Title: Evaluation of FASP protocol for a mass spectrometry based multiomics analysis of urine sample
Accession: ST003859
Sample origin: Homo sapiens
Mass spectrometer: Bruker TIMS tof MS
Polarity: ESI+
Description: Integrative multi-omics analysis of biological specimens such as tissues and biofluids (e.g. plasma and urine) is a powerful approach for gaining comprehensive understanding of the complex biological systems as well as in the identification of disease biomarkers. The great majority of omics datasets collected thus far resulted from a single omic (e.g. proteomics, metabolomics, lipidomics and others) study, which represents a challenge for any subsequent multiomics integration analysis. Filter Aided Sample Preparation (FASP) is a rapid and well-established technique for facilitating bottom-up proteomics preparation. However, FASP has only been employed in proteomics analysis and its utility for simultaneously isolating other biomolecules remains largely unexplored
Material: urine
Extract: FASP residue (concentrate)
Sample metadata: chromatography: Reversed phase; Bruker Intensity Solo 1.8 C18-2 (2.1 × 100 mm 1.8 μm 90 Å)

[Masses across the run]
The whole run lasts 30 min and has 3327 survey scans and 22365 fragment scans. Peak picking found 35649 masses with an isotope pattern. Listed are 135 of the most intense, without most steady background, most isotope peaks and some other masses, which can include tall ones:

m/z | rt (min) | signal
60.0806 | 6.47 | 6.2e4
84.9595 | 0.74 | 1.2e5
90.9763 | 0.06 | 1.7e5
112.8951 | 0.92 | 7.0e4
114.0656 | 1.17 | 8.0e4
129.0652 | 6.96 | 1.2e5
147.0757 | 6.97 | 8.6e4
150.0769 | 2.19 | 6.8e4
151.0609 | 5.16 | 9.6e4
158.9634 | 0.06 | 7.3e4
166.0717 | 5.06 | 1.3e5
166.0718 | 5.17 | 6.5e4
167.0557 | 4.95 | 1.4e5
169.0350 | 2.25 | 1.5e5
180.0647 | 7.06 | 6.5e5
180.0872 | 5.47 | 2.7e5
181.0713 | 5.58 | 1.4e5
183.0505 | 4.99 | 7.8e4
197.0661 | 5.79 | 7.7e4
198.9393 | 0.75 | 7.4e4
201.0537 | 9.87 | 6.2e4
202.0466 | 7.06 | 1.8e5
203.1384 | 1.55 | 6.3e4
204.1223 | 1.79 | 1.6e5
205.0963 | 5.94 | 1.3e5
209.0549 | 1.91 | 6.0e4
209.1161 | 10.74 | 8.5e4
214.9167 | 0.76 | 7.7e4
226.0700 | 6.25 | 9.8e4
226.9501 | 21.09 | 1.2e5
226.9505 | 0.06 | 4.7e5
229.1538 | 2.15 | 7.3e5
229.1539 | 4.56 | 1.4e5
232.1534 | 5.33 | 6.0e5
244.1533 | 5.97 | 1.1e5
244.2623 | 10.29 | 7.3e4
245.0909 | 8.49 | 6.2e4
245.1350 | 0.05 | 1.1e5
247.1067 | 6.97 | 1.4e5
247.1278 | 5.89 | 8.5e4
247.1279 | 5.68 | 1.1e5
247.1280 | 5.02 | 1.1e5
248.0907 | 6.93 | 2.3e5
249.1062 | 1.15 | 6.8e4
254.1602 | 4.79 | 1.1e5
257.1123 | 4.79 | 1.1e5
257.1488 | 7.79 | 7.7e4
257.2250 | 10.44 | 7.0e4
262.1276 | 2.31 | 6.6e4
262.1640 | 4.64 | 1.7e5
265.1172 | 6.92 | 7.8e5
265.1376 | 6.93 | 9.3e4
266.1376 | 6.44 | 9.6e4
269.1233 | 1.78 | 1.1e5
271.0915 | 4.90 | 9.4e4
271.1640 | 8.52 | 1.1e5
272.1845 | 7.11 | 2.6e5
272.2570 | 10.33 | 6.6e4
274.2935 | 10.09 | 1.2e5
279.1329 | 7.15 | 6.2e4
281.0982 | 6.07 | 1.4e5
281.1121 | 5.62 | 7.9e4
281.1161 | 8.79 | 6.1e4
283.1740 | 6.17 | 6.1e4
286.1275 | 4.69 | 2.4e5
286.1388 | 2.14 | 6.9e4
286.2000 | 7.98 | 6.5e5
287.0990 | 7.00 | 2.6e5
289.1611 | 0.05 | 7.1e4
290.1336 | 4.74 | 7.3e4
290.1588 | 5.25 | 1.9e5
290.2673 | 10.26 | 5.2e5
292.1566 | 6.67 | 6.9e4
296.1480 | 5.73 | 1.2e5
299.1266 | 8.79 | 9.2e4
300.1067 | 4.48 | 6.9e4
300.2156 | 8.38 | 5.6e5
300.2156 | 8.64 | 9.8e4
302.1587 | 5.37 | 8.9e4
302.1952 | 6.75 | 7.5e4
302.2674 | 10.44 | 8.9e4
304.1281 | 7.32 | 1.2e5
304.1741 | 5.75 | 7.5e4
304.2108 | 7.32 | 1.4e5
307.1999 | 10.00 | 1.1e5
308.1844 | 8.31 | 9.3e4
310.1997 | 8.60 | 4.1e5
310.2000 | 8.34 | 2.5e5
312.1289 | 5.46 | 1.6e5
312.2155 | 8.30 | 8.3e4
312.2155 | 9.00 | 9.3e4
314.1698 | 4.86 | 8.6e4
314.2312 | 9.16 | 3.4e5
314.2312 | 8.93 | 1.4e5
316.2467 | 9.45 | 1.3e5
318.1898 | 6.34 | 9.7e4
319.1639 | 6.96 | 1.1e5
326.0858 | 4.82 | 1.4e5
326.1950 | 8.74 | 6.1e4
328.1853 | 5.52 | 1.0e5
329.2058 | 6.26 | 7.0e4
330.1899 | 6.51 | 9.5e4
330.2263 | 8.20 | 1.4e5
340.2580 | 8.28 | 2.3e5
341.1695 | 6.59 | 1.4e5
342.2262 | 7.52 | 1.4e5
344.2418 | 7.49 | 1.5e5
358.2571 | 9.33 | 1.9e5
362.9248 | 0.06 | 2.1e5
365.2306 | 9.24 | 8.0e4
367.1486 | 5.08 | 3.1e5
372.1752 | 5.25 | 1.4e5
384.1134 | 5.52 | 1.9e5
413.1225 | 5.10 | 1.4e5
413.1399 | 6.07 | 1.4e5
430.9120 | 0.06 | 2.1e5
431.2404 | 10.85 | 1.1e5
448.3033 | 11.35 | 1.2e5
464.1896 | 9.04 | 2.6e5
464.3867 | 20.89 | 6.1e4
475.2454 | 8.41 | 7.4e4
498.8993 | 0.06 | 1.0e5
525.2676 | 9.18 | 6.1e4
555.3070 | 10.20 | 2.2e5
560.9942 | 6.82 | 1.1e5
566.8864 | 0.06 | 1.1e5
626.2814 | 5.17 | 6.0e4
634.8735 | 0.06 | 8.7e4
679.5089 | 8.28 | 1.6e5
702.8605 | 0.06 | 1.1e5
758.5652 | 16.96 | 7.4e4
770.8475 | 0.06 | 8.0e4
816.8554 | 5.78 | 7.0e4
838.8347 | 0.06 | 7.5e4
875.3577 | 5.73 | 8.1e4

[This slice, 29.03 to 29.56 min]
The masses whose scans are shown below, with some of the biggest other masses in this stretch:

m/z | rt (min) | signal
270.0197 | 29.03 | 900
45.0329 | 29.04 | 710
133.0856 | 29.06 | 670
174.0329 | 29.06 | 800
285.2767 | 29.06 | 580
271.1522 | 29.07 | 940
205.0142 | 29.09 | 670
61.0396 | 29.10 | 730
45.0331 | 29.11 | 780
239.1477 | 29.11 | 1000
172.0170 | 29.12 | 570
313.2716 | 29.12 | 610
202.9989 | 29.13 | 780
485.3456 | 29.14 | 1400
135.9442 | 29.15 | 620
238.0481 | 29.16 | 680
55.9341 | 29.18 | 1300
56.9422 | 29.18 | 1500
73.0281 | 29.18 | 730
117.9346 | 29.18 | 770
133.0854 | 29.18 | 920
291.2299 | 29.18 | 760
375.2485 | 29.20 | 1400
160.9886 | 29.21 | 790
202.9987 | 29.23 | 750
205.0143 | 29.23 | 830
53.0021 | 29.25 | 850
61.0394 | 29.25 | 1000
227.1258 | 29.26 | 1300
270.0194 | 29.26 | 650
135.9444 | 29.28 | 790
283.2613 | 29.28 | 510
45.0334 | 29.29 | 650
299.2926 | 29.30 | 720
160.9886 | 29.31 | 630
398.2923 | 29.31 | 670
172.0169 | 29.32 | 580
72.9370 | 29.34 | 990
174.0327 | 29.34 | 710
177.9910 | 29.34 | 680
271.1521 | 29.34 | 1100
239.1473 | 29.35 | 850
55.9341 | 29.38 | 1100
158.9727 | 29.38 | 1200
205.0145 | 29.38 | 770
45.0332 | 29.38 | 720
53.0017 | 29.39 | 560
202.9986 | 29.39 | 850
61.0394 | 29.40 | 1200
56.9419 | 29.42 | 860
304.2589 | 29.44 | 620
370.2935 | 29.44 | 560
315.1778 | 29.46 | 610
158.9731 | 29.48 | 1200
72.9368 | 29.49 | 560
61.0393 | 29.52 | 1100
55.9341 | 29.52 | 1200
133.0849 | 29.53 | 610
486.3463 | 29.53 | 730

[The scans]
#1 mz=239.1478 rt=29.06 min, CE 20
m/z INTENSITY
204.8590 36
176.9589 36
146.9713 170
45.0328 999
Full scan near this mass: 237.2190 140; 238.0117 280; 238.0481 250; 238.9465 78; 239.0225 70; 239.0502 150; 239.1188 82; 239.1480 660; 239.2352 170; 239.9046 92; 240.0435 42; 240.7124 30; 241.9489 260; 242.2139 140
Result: Likely formula C10H22O6 ([M+H]+, ion C10H23O6+). A better scan would help confirm this. Confidence 0.92.
Possible structures for C10H22O6 [M+H]+ (probability):
pentaethylene glycol, OCCOCCOCCOCCOCCO: 46%
not listed: 54%
Annotated peaks:
45.0328 C2H5O+

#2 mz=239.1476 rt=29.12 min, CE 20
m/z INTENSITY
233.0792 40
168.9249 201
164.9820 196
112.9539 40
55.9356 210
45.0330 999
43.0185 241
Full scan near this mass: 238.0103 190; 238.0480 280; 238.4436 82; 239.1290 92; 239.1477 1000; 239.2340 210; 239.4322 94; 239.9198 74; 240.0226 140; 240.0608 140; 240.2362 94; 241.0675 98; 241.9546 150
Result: Likely formula C10H22O6 ([M+H]+, ion C10H23O6+). A better scan would help confirm this. Confidence 0.92.
Possible structures for C10H22O6 [M+H]+ (probability):
pentaethylene glycol, OCCOCCOCCOCCOCCO: 46%
not listed: 54%
Annotated peaks:
45.0330 C2H5O+
43.0185 C2H3O+

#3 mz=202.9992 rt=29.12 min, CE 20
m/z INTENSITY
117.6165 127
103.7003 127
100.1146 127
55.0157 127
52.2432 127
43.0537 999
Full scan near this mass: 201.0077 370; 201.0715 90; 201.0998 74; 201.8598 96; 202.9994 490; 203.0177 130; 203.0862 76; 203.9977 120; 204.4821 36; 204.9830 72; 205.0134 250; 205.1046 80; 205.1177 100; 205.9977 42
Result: Likely inorganic or metal-containing ion. A better scan would help confirm this. Confidence 0.78.

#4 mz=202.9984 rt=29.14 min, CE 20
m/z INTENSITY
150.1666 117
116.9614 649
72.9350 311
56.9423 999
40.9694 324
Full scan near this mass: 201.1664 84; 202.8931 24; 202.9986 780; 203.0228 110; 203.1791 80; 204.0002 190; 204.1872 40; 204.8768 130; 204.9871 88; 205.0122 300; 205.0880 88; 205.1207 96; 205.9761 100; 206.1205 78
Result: Likely inorganic or metal-containing ion. Confidence 0.65.

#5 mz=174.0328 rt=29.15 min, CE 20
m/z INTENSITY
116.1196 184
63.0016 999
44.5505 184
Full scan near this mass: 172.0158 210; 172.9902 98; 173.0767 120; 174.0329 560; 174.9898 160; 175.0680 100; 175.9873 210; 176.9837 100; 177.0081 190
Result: Ion formula probably C5H8N3O2S+. A better scan would help confirm this. Confidence 0.80.
Possible structures for C5H7N3O2S [M+H]+ (probability):
Tiazotic acid, Cc1nc(SCC(=O)O)n[nH]1: 13%
not listed: 87%

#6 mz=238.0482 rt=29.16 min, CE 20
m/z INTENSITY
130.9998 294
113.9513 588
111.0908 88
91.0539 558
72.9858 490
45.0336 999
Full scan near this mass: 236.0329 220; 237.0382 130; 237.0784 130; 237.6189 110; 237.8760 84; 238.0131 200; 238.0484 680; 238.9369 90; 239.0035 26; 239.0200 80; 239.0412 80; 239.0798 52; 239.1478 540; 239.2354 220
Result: By mass alone: 91.0539 C7H7+, 45.0336 C2H5O+. Commonly read as 91.0539 (benzyl or tropylium), though other structures fit. Formula: undetermined. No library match.

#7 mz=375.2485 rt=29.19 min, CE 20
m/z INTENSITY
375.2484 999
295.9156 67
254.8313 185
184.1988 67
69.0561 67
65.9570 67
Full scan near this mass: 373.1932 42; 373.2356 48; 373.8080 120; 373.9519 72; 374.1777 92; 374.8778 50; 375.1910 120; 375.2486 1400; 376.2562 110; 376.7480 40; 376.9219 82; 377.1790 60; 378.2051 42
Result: Ion formula probably C21H36NaO4+. Another ion of the same compound would help confirm this.

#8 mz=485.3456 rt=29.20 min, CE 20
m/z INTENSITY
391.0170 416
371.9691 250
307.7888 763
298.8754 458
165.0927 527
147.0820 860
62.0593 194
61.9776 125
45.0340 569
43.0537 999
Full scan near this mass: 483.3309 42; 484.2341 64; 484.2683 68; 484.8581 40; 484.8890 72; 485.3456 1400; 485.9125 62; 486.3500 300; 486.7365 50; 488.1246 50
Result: By mass alone: 62.0593 C2H8NO+, 43.0537 C3H7+. Formula: undetermined. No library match.

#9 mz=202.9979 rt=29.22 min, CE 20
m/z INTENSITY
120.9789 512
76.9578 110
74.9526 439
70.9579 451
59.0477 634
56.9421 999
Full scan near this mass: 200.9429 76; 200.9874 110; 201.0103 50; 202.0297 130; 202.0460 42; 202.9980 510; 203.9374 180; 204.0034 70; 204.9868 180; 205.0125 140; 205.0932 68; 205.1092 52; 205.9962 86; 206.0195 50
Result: Likely inorganic or metal-containing ion. Confidence 0.80.

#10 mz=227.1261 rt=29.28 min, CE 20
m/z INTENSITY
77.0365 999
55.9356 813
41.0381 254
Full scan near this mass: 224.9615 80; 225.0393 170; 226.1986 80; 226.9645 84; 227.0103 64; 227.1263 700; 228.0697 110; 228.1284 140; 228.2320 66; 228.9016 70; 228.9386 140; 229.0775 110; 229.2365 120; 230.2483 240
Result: Ion formula probably C12H19O4+. Possibly formed in the source. Much of the strong signal is not assigned to this ion.

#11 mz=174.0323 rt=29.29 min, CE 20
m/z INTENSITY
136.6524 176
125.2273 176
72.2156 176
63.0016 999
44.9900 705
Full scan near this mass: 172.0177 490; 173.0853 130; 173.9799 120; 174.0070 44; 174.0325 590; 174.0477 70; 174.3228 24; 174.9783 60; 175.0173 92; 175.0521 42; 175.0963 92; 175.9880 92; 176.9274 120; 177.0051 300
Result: Ion formula probably C5H8N3O2S+. A better scan would help confirm this. Much of the strong signal is not assigned to this ion.

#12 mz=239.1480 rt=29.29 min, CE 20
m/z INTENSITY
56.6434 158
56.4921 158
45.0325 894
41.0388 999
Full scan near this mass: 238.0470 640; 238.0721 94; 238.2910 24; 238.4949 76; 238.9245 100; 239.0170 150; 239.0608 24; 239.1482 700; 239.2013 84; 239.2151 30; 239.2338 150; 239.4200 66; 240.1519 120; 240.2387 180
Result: Likely pentaethylene glycol, OCCOCCOCCOCCOCCO (C10H22O6, [M+H]+). A better scan would help confirm this. Confidence 0.72.
Possible structures for C10H22O6 [M+H]+ (probability):
pentaethylene glycol, OCCOCCOCCOCCOCCO: 72%
not listed: 28%
Annotated peaks:
45.0325 C2H5O+
41.0388 C3H5+

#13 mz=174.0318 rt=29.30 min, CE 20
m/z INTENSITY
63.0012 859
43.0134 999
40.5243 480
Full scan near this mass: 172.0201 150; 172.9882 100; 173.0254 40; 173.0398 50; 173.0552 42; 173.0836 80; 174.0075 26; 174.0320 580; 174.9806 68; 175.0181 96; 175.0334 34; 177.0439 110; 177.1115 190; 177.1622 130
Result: Ion formula probably C5H8N3O2S+. A better scan would help confirm this. Much of the strong signal is not assigned to this ion.

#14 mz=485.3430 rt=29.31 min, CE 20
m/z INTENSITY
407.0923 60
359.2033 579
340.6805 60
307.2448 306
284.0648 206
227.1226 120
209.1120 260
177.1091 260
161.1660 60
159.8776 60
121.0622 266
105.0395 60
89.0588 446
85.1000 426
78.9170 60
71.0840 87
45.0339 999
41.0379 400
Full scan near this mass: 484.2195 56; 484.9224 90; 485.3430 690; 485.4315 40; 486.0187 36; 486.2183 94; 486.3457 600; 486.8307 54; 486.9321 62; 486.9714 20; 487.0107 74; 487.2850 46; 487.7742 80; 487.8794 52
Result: By mass alone: 89.0588 C4H9O2+, 45.0339 C2H5O+, 41.0379 C3H5+. Commonly read as 89.0588 (polyethylene glycol unit), though other structures fit. Formula: undetermined. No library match.

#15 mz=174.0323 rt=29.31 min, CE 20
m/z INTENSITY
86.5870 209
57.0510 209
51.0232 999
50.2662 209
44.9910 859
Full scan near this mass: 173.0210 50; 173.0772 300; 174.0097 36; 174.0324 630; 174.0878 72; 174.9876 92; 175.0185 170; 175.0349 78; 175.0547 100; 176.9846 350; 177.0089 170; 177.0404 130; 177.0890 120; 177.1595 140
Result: Ion formula probably C5H8N3O2S+. A better scan would help confirm this. Much of the strong signal is not assigned to this ion.

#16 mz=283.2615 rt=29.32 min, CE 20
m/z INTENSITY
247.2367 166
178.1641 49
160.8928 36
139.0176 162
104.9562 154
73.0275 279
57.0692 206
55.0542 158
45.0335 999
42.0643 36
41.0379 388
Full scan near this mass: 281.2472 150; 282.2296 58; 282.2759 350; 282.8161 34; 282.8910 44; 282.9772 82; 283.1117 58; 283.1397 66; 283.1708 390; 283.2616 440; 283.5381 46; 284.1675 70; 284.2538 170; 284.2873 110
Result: Tentatively the lipid FA 18:1 (C18H34O2, [M+H]+). Confidence 0.58. The spectrum may be mixed.
Annotated peaks:
73.0275 C3H5O2+
57.0692 C4H9+
55.0542 C4H7+
45.0335 C2H5O+
41.0379 C3H5+

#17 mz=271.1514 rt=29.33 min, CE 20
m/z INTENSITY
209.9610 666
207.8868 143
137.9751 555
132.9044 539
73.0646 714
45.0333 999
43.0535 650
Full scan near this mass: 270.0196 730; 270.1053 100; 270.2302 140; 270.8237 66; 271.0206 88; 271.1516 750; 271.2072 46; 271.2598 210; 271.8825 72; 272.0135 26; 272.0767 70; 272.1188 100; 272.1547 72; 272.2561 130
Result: By mass alone: 73.0646 C4H9O+, 45.0333 C2H5O+, 43.0535 C3H7+. Formula: undetermined. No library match.

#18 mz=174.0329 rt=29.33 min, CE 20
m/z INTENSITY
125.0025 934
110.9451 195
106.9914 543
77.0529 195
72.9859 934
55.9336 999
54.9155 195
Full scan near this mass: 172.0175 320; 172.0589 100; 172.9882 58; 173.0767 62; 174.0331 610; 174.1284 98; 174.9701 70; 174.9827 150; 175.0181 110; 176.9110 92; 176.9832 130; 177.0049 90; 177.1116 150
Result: Ion formula probably C5H8N3O2S+. A better scan would help confirm this. Much of the strong signal is not assigned to this ion.

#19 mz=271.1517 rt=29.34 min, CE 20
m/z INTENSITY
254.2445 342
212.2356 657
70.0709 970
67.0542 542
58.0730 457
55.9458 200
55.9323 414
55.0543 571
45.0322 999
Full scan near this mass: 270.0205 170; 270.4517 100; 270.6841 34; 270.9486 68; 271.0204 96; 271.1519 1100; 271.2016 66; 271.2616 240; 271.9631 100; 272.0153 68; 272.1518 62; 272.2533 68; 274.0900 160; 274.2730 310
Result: By mass alone: 67.0542 C5H7+, 55.0543 C4H7+. Formula: undetermined. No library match.

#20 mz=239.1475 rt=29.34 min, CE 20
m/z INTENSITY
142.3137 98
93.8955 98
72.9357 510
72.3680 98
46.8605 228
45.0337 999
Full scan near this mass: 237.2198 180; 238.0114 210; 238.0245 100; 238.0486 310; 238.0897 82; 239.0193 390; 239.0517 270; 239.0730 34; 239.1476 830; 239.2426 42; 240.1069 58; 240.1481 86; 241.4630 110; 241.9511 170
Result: Likely pentaethylene glycol, OCCOCCOCCOCCOCCO (C10H22O6, [M+H]+). A better scan would help confirm this. Confidence 0.72.
Possible structures for C10H22O6 [M+H]+ (probability):
pentaethylene glycol, OCCOCCOCCOCCOCCO: 72%
not listed: 28%
Annotated peaks:
45.0337 C2H5O+

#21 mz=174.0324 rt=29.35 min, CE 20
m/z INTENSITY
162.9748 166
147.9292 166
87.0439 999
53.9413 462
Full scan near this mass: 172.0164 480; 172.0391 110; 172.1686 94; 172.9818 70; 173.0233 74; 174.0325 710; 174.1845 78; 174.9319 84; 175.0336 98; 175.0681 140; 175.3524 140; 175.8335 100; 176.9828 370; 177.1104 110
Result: Ion formula probably C5H8N3O2S+. A better scan would help confirm this. Confidence 0.83.
Possible structures for C5H7N3O2S [M+H]+ (probability):
Tiazotic acid, Cc1nc(SCC(=O)O)n[nH]1: 13%
not listed: 87%
Annotated peaks:
87.0439 C4H7O2+ (CHN3S lost)

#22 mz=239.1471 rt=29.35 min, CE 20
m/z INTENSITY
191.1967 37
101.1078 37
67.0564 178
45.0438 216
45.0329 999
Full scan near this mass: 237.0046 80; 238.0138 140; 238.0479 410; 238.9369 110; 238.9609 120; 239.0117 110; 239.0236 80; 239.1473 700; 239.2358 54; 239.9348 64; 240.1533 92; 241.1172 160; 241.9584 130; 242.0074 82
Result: Likely pentaethylene glycol, OCCOCCOCCOCCOCCO (C10H22O6, [M+H]+). Confidence 0.72. Likely class: Organooxygen compounds. A better scan would help confirm this.
Possible structures for C10H22O6 [M+H]+ (probability):
pentaethylene glycol, OCCOCCOCCOCCOCCO: 72%
not listed: 28%
Annotated peaks:
45.0329 C2H5O+

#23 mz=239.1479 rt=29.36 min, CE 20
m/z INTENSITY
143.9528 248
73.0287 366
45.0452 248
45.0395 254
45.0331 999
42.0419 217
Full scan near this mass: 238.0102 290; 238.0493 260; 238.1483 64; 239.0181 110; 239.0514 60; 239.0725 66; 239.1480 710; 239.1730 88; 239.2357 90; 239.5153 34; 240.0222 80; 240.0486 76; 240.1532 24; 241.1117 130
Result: Likely pentaethylene glycol, OCCOCCOCCOCCOCCO (C10H22O6, [M+H]+). A better scan would help confirm this. Confidence 0.72.
Possible structures for C10H22O6 [M+H]+ (probability):
pentaethylene glycol, OCCOCCOCCOCCOCCO: 72%
not listed: 28%
Annotated peaks:
73.0287 C3H5O2+
45.0331 C2H5O+

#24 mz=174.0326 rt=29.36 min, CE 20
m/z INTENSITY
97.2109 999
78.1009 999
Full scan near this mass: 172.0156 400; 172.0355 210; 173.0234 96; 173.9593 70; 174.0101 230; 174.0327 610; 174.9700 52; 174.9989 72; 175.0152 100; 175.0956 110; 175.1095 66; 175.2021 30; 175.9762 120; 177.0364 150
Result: Ion formula probably C5H8N3O2S+. A better scan would help confirm this. Much of the strong signal is not assigned to this ion.

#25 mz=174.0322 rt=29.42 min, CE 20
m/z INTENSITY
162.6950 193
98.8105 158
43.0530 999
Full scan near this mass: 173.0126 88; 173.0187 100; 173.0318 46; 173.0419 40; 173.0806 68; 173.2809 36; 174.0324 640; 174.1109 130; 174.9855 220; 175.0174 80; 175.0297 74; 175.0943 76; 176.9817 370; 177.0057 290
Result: Ion formula probably C5H8N3O2S+. A better scan would help confirm this.

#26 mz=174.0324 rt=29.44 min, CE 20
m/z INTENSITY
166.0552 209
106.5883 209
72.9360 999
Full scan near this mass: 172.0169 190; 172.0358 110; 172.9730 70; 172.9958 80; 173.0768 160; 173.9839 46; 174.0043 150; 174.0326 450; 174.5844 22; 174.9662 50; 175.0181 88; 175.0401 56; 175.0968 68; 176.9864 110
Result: Ion formula probably C5H8N3O2S+. A better scan would help confirm this. Much of the strong signal is not assigned to this ion.

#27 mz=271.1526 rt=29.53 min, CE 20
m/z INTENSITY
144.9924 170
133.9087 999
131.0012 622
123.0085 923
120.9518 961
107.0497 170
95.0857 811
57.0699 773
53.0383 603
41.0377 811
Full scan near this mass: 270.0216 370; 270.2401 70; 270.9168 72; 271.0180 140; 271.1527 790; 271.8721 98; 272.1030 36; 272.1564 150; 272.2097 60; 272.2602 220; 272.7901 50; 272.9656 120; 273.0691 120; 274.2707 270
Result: By mass alone: 95.0857 C7H11+, 57.0699 C4H9+, 53.0383 C4H5+. Formula: undetermined. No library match.

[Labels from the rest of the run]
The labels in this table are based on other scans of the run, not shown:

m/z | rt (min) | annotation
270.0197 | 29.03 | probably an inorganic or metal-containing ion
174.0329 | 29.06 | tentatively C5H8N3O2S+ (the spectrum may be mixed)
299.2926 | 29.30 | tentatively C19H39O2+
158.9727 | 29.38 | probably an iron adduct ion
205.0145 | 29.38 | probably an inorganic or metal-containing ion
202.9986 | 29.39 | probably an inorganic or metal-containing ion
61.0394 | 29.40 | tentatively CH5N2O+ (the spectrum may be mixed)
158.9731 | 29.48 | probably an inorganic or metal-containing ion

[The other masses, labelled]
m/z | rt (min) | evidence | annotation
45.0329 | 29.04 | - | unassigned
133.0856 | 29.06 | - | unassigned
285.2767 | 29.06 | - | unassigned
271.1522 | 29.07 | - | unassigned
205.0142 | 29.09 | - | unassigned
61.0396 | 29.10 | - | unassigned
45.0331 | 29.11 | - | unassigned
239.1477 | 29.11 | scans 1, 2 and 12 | likely pentaethylene glycol, C10H22O6 [M+H]+, usually a lab contaminant
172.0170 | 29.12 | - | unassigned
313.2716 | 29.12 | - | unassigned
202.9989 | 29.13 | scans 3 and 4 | probably an inorganic or metal-containing ion
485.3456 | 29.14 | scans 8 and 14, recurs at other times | unassigned (perhaps background, or a peak's tail)
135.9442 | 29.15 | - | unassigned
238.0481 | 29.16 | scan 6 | unassigned
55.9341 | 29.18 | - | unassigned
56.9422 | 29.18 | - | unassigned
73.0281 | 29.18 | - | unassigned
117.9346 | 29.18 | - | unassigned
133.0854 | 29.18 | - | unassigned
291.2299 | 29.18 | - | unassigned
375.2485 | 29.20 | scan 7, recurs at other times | tentatively C21H36NaO4+ (perhaps background, or a peak's tail)
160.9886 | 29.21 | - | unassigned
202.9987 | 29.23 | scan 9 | probably an inorganic or metal-containing ion
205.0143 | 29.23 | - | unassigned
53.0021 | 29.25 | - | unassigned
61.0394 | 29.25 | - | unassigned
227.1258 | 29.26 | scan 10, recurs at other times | tentatively C12H19O4+ (the spectrum may be mixed) (perhaps background, or a peak's tail)
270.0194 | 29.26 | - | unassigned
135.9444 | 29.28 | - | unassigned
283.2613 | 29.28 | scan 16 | tentatively FA 18:1, C18H34O2 [M+H]+ (the spectrum may be mixed)
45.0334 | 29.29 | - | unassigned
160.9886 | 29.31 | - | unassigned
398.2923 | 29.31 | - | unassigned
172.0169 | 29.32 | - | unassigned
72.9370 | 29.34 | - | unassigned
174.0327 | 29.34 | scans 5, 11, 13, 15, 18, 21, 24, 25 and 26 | tentatively C5H8N3O2S+
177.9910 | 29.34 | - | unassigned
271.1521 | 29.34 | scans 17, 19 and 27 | unassigned
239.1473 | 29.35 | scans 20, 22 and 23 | likely pentaethylene glycol, C10H22O6 [M+H]+, usually a lab contaminant
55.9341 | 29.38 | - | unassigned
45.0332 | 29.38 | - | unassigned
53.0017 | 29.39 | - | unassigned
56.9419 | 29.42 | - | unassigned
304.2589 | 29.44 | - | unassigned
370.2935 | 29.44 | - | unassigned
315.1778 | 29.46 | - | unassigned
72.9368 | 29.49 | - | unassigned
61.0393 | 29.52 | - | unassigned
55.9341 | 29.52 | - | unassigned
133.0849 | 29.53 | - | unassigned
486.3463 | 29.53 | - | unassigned